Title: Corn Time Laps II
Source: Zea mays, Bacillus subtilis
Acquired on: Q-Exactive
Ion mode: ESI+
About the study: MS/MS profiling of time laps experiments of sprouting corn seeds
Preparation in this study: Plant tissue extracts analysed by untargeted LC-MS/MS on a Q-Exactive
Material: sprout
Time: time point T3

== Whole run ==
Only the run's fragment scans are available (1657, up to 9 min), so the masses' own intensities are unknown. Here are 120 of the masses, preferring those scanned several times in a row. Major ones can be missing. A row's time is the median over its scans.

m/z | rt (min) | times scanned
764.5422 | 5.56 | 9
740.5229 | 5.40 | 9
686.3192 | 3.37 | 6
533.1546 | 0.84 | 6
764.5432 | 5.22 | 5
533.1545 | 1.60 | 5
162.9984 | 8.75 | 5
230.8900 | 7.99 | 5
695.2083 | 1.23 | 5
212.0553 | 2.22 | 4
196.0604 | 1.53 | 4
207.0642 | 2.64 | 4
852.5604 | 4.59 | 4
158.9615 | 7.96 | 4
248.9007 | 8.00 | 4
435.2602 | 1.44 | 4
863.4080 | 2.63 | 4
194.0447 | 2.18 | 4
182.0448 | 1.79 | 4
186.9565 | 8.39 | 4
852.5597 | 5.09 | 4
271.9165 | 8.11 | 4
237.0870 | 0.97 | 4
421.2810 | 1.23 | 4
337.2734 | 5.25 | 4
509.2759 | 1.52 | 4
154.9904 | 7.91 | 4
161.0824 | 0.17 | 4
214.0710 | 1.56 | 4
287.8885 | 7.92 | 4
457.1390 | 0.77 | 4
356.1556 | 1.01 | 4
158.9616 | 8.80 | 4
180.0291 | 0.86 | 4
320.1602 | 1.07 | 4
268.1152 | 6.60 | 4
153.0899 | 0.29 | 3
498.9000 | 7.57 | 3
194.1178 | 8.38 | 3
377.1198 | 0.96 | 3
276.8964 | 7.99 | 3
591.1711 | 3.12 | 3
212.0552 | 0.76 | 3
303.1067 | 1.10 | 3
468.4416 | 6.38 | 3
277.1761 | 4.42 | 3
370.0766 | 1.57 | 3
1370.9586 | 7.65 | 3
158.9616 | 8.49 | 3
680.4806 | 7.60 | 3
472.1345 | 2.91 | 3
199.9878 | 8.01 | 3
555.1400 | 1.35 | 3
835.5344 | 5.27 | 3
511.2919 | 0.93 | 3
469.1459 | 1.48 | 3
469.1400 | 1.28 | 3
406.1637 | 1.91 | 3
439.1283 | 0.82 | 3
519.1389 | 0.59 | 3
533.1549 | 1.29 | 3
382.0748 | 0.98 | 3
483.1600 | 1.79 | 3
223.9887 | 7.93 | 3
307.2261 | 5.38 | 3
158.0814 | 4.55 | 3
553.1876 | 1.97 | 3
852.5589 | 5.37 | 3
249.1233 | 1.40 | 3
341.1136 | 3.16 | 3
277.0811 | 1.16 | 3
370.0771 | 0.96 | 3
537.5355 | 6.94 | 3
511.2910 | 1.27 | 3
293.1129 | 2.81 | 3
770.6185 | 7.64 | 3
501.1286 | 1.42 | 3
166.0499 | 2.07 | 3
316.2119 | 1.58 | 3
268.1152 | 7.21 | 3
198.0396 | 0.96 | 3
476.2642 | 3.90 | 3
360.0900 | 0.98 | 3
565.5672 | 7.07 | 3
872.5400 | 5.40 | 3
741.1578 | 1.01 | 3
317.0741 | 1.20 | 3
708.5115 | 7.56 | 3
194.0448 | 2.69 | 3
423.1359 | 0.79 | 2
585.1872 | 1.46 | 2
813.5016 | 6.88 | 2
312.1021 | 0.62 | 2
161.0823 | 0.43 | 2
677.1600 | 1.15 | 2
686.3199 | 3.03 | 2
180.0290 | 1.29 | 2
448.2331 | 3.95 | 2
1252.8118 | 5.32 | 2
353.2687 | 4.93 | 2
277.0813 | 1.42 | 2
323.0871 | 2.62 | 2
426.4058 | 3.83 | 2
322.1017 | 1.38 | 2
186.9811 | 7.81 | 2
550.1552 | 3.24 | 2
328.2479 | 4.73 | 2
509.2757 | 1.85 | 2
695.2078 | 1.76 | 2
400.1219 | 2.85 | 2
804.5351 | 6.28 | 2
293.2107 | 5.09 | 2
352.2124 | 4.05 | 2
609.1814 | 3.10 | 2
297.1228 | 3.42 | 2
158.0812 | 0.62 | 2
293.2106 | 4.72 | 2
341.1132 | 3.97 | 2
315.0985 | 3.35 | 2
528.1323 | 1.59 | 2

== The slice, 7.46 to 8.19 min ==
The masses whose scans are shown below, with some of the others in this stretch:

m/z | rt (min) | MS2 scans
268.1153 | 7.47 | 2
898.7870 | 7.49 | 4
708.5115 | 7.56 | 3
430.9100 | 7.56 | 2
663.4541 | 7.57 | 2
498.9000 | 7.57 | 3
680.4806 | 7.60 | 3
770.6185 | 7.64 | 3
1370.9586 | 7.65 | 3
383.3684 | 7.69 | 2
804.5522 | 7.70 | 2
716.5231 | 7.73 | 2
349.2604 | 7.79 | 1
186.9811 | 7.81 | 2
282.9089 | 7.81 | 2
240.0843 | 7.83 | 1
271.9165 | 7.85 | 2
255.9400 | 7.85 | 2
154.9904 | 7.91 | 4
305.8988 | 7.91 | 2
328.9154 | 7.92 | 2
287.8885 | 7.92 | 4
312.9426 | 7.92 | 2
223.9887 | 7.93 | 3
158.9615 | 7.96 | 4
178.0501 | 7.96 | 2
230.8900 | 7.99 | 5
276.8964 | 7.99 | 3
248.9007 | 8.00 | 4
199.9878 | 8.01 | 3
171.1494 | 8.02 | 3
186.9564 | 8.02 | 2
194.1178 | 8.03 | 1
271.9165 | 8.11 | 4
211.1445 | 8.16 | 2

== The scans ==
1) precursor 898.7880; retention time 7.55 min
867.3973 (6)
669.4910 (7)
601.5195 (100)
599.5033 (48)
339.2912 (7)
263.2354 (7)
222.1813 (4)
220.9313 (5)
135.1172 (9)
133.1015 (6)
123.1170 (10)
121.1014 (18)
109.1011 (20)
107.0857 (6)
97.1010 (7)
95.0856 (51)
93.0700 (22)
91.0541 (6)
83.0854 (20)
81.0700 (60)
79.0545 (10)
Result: triacylglycerol; TG 54:5; C57H100O6; [M+NH4]+.
Annotated peaks:
  79.0545 C6H7+
  81.0700 C6H9+
  83.0854 C6H11+
  91.0541 C7H7+
  93.0700 C7H9+
  95.0856 C7H11+
  97.1010 C7H13+
  107.0857 C8H11+
  109.1011 C8H13+
  121.1014 C9H13+
  123.1170 C9H15+
  133.1015 C10H13+
  135.1172 C10H15+
  599.5033 C39H67O4+
  601.5195 C39H69O4+

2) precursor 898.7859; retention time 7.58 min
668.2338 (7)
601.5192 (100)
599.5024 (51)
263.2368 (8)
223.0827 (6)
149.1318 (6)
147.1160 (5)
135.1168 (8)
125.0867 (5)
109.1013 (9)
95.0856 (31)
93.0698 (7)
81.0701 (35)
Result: Level 3: TG 54:5 | C57H100O6 | [M+NH4]+.
Annotated peaks:
  81.0701 C6H9+
  93.0698 C7H9+
  95.0856 C7H11+
  109.1013 C8H13+
  135.1168 C10H15+
  147.1160 C11H15+
  149.1318 C11H17+
  263.2368 C18H31O+
  599.5024 C39H67O4+
  601.5192 C39H69O4+

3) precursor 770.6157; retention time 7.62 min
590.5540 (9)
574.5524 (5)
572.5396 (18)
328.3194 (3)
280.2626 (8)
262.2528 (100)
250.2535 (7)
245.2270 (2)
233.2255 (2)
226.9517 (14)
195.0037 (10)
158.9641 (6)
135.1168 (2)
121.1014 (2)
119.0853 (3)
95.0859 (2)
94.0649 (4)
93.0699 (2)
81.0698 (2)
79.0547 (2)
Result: [M+H]+ of HexCer 38:2;O3, C44H83NO9. (p = 0.98).
Annotated peaks:
  250.2535 C17H32N+
  262.2528 C18H32N+
  280.2626 C18H34NO+
  572.5396 C38H70NO2+ (loss of C6H14O7)

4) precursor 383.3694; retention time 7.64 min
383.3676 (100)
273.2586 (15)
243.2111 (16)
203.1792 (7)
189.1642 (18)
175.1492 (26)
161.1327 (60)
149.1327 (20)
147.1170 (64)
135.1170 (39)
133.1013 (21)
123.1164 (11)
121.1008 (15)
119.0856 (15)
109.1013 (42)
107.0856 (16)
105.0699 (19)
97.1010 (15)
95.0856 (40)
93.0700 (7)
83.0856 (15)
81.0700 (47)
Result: Ion formula C28H47+; adduct and structure open. (p = 1.00). Class: Steroids and steroid derivatives.
Possible structures (probability):
  Campesterol, CC(C)C(C)CCC(C)C1CCC2C3CC=C4CC(O)CCC4(C)C3CCC12C as [M+H-H2O]+ (0.26)
  6alpha-hydroxycampestanol, CC(C)C(C)CCC(C)C1CCC2C3CC(O)C4CC(O)CCC4(C)C3CCC12C as [M+H-2H2O]+ (0.04)
  none of these (0.70)
Annotated peaks:
  81.0700 C6H9+
  83.0856 C6H11+
  93.0700 C7H9+
  95.0856 C7H11+
  97.1010 C7H13+
  105.0699 C8H9+
  107.0856 C8H11+
  109.1013 C8H13+
  119.0856 C9H11+
  121.1008 C9H13+
  123.1164 C9H15+
  133.1013 C10H13+
  135.1170 C10H15+
  147.1170 C11H15+
  149.1327 C11H17+
  161.1327 C12H17+
  189.1642 C14H21+ (loss of C14H26)
  203.1792 C15H23+ (loss of C13H24)
  243.2111 C18H27+ (loss of C10H20)
  273.2586 C20H33+ (loss of C8H14)
  383.3676 C28H47+ (precursor)

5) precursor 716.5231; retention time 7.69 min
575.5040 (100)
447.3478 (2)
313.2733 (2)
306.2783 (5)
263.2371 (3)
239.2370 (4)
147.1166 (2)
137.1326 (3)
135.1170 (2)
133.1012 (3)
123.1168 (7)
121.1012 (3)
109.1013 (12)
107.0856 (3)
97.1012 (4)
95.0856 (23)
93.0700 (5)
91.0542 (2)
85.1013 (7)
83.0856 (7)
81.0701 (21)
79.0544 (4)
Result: phosphatidylethanolamine; PE 34:2; C39H74NO8P; [M+H]+.
Annotated peaks:
  81.0701 C6H9+
  83.0856 C6H11+
  85.1013 C6H13+
  93.0700 C7H9+
  95.0856 C7H11+
  97.1012 C7H13+
  109.1013 C8H13+
  123.1168 C9H15+
  306.2783 C20H36NO+
  575.5040 C37H67O4+ (loss of C2H8NO4P)

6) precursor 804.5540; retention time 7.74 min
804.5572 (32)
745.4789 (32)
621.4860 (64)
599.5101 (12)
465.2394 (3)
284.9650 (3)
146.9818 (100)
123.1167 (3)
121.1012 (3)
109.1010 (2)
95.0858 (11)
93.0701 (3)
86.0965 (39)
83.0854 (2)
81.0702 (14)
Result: Ion formula C44H80NNaO8P+; adduct and structure open. (p = 1.00).
Annotated peaks:
  81.0702 C6H9+
  86.0965 C5H12N+
  95.0858 C7H11+
  146.9818 C2H5NaO4P+
  745.4789 C41H71NaO8P+ (loss of C3H9N)
  804.5572 C44H80NNaO8P+ (precursor)

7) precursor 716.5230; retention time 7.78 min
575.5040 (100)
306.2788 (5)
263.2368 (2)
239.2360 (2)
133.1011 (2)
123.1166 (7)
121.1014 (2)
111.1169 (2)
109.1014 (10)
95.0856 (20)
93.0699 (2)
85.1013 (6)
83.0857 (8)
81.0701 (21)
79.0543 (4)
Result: Lipid: PE 34:2 (C39H74NO8P, [M+H]+). Sum composition; the individual chains are not resolved.
Annotated peaks:
  81.0701 C6H9+
  83.0857 C6H11+
  85.1013 C6H13+
  95.0856 C7H11+
  109.1014 C8H13+
  123.1166 C9H15+
  306.2788 C20H36NO+
  575.5040 C37H67O4+ (loss of C2H8NO4P)

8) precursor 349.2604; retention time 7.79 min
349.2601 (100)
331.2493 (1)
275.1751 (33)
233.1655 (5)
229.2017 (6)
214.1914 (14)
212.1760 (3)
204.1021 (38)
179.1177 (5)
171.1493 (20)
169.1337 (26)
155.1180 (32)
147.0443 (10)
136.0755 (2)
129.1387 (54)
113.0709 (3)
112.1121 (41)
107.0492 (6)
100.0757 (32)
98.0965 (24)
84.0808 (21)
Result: Best ion formula, uncertain: C19H33N4O2+. (p = 0.61).
Possible structures for C19H32N4O2 [M+H]+ (probability):
  8-(4-hydroxyphenyl)-1,5,9,13-tetrazacycloheptadecan-6-one, OC1=NCCCNCCCCNCCCNC(c2ccc(O)cc2)C1 (in silico) (0.09)
  8-(3-hydroxyphenyl)-1,5,9,13-tetrazacycloheptadecan-6-one, O=C1CC(c2cccc(O)c2)NCCCNCCCCNCCCN1 (0.04)
  NCCCNCCCCNCCCNC(=O)C=Cc1ccc(O)cc1 (in silico) (0.03)
  none of these (0.84)
Annotated peaks:
  84.0808 C5H10N+
  98.0965 C6H12N+
  100.0757 C5H10NO+
  107.0492 C7H7O+
  112.1121 C7H14N+
  113.0709 C5H9N2O+
  129.1387 C7H17N2+
  147.0443 C9H7O2+
  155.1180 C8H15N2O+ (loss of C11H18N2O)
  169.1337 C9H17N2O+ (loss of C10H16N2O)
  171.1493 C9H19N2O+ (loss of C10H14N2O)
  179.1177 C10H15N2O+ (loss of C9H18N2O)
  204.1021 C12H14NO2+ (loss of C7H19N3)
  212.1760 C11H22N3O+ (loss of C8H11NO)
  214.1914 C11H24N3O+ (loss of C8H9NO)
  229.2017 C11H25N4O+ (loss of C8H8O)
  233.1655 C14H21N2O+ (loss of C5H12N2O)
  275.1751 C16H23N2O2+ (loss of C3H10N2)
  349.2601 C19H33N4O2+ (precursor)

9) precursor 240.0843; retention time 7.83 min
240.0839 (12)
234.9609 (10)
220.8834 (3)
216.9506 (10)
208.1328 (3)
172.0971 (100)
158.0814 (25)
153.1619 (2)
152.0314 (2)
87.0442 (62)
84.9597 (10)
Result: Ion formula C9H15NNaO5+; adduct and structure open. This ion alone may not settle the call. (p = 0.91).
Annotated peaks:
  87.0442 C4H7O2+ (loss of C5H8NNaO3)
  158.0814 C7H12NO3+ (loss of C2H3NaO2)
  172.0971 C8H14NO3+ (loss of CHNaO2)
  240.0839 C9H15NNaO5+ (precursor)

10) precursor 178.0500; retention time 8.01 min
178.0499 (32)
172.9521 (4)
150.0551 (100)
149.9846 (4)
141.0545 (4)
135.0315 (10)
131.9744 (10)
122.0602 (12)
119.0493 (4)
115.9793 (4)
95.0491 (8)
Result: Ion formula C9H8NO3+; adduct and structure open. (p = 1.00).
Annotated peaks:
  95.0491 C6H7O+ (loss of C3HNO2)
  122.0602 C7H8NO+ (loss of C2O2)
  150.0551 C8H8NO2+ (loss of CO)
  178.0499 C9H8NO3+ (precursor)

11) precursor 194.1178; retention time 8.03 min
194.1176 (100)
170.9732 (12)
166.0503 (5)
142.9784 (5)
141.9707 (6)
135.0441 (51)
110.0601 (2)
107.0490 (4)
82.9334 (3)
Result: Ion formula C11H16NO2+; adduct and structure open. (p = 0.99).
Annotated peaks:
  107.0490 C7H7O+ (loss of C4H9NO)
  135.0441 C8H7O2+ (loss of C3H9N)
  194.1176 C11H16NO2+ (precursor)

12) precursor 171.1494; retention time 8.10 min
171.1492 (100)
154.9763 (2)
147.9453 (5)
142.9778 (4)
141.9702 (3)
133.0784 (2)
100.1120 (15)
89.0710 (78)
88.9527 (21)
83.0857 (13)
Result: Ion C9H19N2O+, likely [M+H]+ of C9H18N2O; structure open. (p = 0.92).
Possible structures for C9H18N2O [M+H]+ (probability):
  2-amino-N-cyclohexylpropanamide, CC(N)C(=O)NC1CCCCC1 (0.04)
  2-(methylamino)-N-(1-methylcyclopentyl)acetamide, CNCC(=O)NC1(C)CCCC1 (0.04)
  1-Cyclohexyl-3-ethylurea, CCNC(=O)NC1CCCCC1 (0.04)
  none of these (0.88)
Annotated peaks:
  83.0857 C6H11+ (loss of C3H8N2O)
  89.0710 C3H9N2O+ (loss of C6H10)
  100.1120 C6H14N+ (loss of C3H5NO)
  171.1492 C9H19N2O+ (precursor)

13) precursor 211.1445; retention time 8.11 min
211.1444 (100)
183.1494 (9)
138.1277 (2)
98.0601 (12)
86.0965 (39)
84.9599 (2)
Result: Ion C11H19N2O2+, likely [M+H]+ of C11H18N2O2; structure open. (p = 0.94). Class: Carboxylic acids and derivatives.
Possible structures for C11H18N2O2 [M+H]+ (probability):
  Cyclo(proline-leucine), CC(C)CC1NC(=O)C2CCCN2C1=O (0.41)
  CCCCC1NC(=O)C2CCCN2C1=O (0.11)
  none of these (0.48)
Annotated peaks:
  86.0965 C5H12N+ (loss of C6H7NO2)
  98.0601 C5H8NO+ (loss of C6H11NO)
  138.1277 C9H16N+ (loss of C2H3NO2)
  183.1494 C10H19N2O+ (loss of CO)
  211.1444 C11H19N2O2+ (precursor)

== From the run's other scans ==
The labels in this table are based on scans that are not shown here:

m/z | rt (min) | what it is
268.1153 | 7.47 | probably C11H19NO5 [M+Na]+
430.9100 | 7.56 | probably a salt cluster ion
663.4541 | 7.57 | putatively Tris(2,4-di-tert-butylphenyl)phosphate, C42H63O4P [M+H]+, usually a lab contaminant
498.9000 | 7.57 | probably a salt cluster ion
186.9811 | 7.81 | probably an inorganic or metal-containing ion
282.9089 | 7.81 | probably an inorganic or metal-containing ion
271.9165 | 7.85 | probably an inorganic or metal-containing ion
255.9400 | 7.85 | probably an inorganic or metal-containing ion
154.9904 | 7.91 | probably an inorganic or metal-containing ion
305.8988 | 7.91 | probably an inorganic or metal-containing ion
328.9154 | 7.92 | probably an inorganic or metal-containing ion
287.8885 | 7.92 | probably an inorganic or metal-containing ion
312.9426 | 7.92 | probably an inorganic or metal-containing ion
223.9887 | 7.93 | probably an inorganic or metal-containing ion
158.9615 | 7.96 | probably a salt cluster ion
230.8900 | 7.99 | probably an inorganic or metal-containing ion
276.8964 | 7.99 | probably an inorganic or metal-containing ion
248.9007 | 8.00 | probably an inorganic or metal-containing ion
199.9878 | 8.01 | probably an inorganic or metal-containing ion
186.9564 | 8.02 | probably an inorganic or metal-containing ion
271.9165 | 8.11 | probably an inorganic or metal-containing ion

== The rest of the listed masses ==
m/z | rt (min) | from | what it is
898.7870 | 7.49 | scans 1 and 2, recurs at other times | TG 54:5, C57H100O6 [M+NH4]+ (perhaps background, or a peak's tail)
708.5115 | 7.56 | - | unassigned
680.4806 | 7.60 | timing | probably [M+NH4]+ of the molecule that gives 663.4541 (putatively Tris(2,4-di-tert-butylphenyl)phosphate), usually a lab contaminant
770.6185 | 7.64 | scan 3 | HexCer 38:2;O3, C44H83NO9 [M+H]+
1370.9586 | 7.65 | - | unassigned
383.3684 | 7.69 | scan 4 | C28H47+
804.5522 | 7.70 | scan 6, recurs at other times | C44H80NNaO8P+ (perhaps background, or a peak's tail)
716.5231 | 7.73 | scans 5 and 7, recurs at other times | PE 34:2, C39H74NO8P [M+H]+ (perhaps background, or a peak's tail)
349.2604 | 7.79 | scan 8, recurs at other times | tentatively C19H33N4O2+ (perhaps background, or a peak's tail)
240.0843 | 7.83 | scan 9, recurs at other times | probably C9H15NNaO5+ (perhaps background, or a peak's tail)
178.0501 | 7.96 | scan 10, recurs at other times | C9H8NO3+ (perhaps background, or a peak's tail)
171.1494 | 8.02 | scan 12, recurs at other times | probably C9H18N2O [M+H]+ (perhaps background, or a peak's tail)
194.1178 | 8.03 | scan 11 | C11H16NO2+
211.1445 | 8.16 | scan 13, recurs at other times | probably C11H18N2O2 [M+H]+ (perhaps background, or a peak's tail)

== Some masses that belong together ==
- At 7.57 min, 2 masses probably come from one molecule, putatively Tris(2,4-di-tert-butylphenyl)phosphate (C42H63O4P), usually a lab contaminant: 663.4541 [M+H]+ and 680.4806 [M+NH4]+.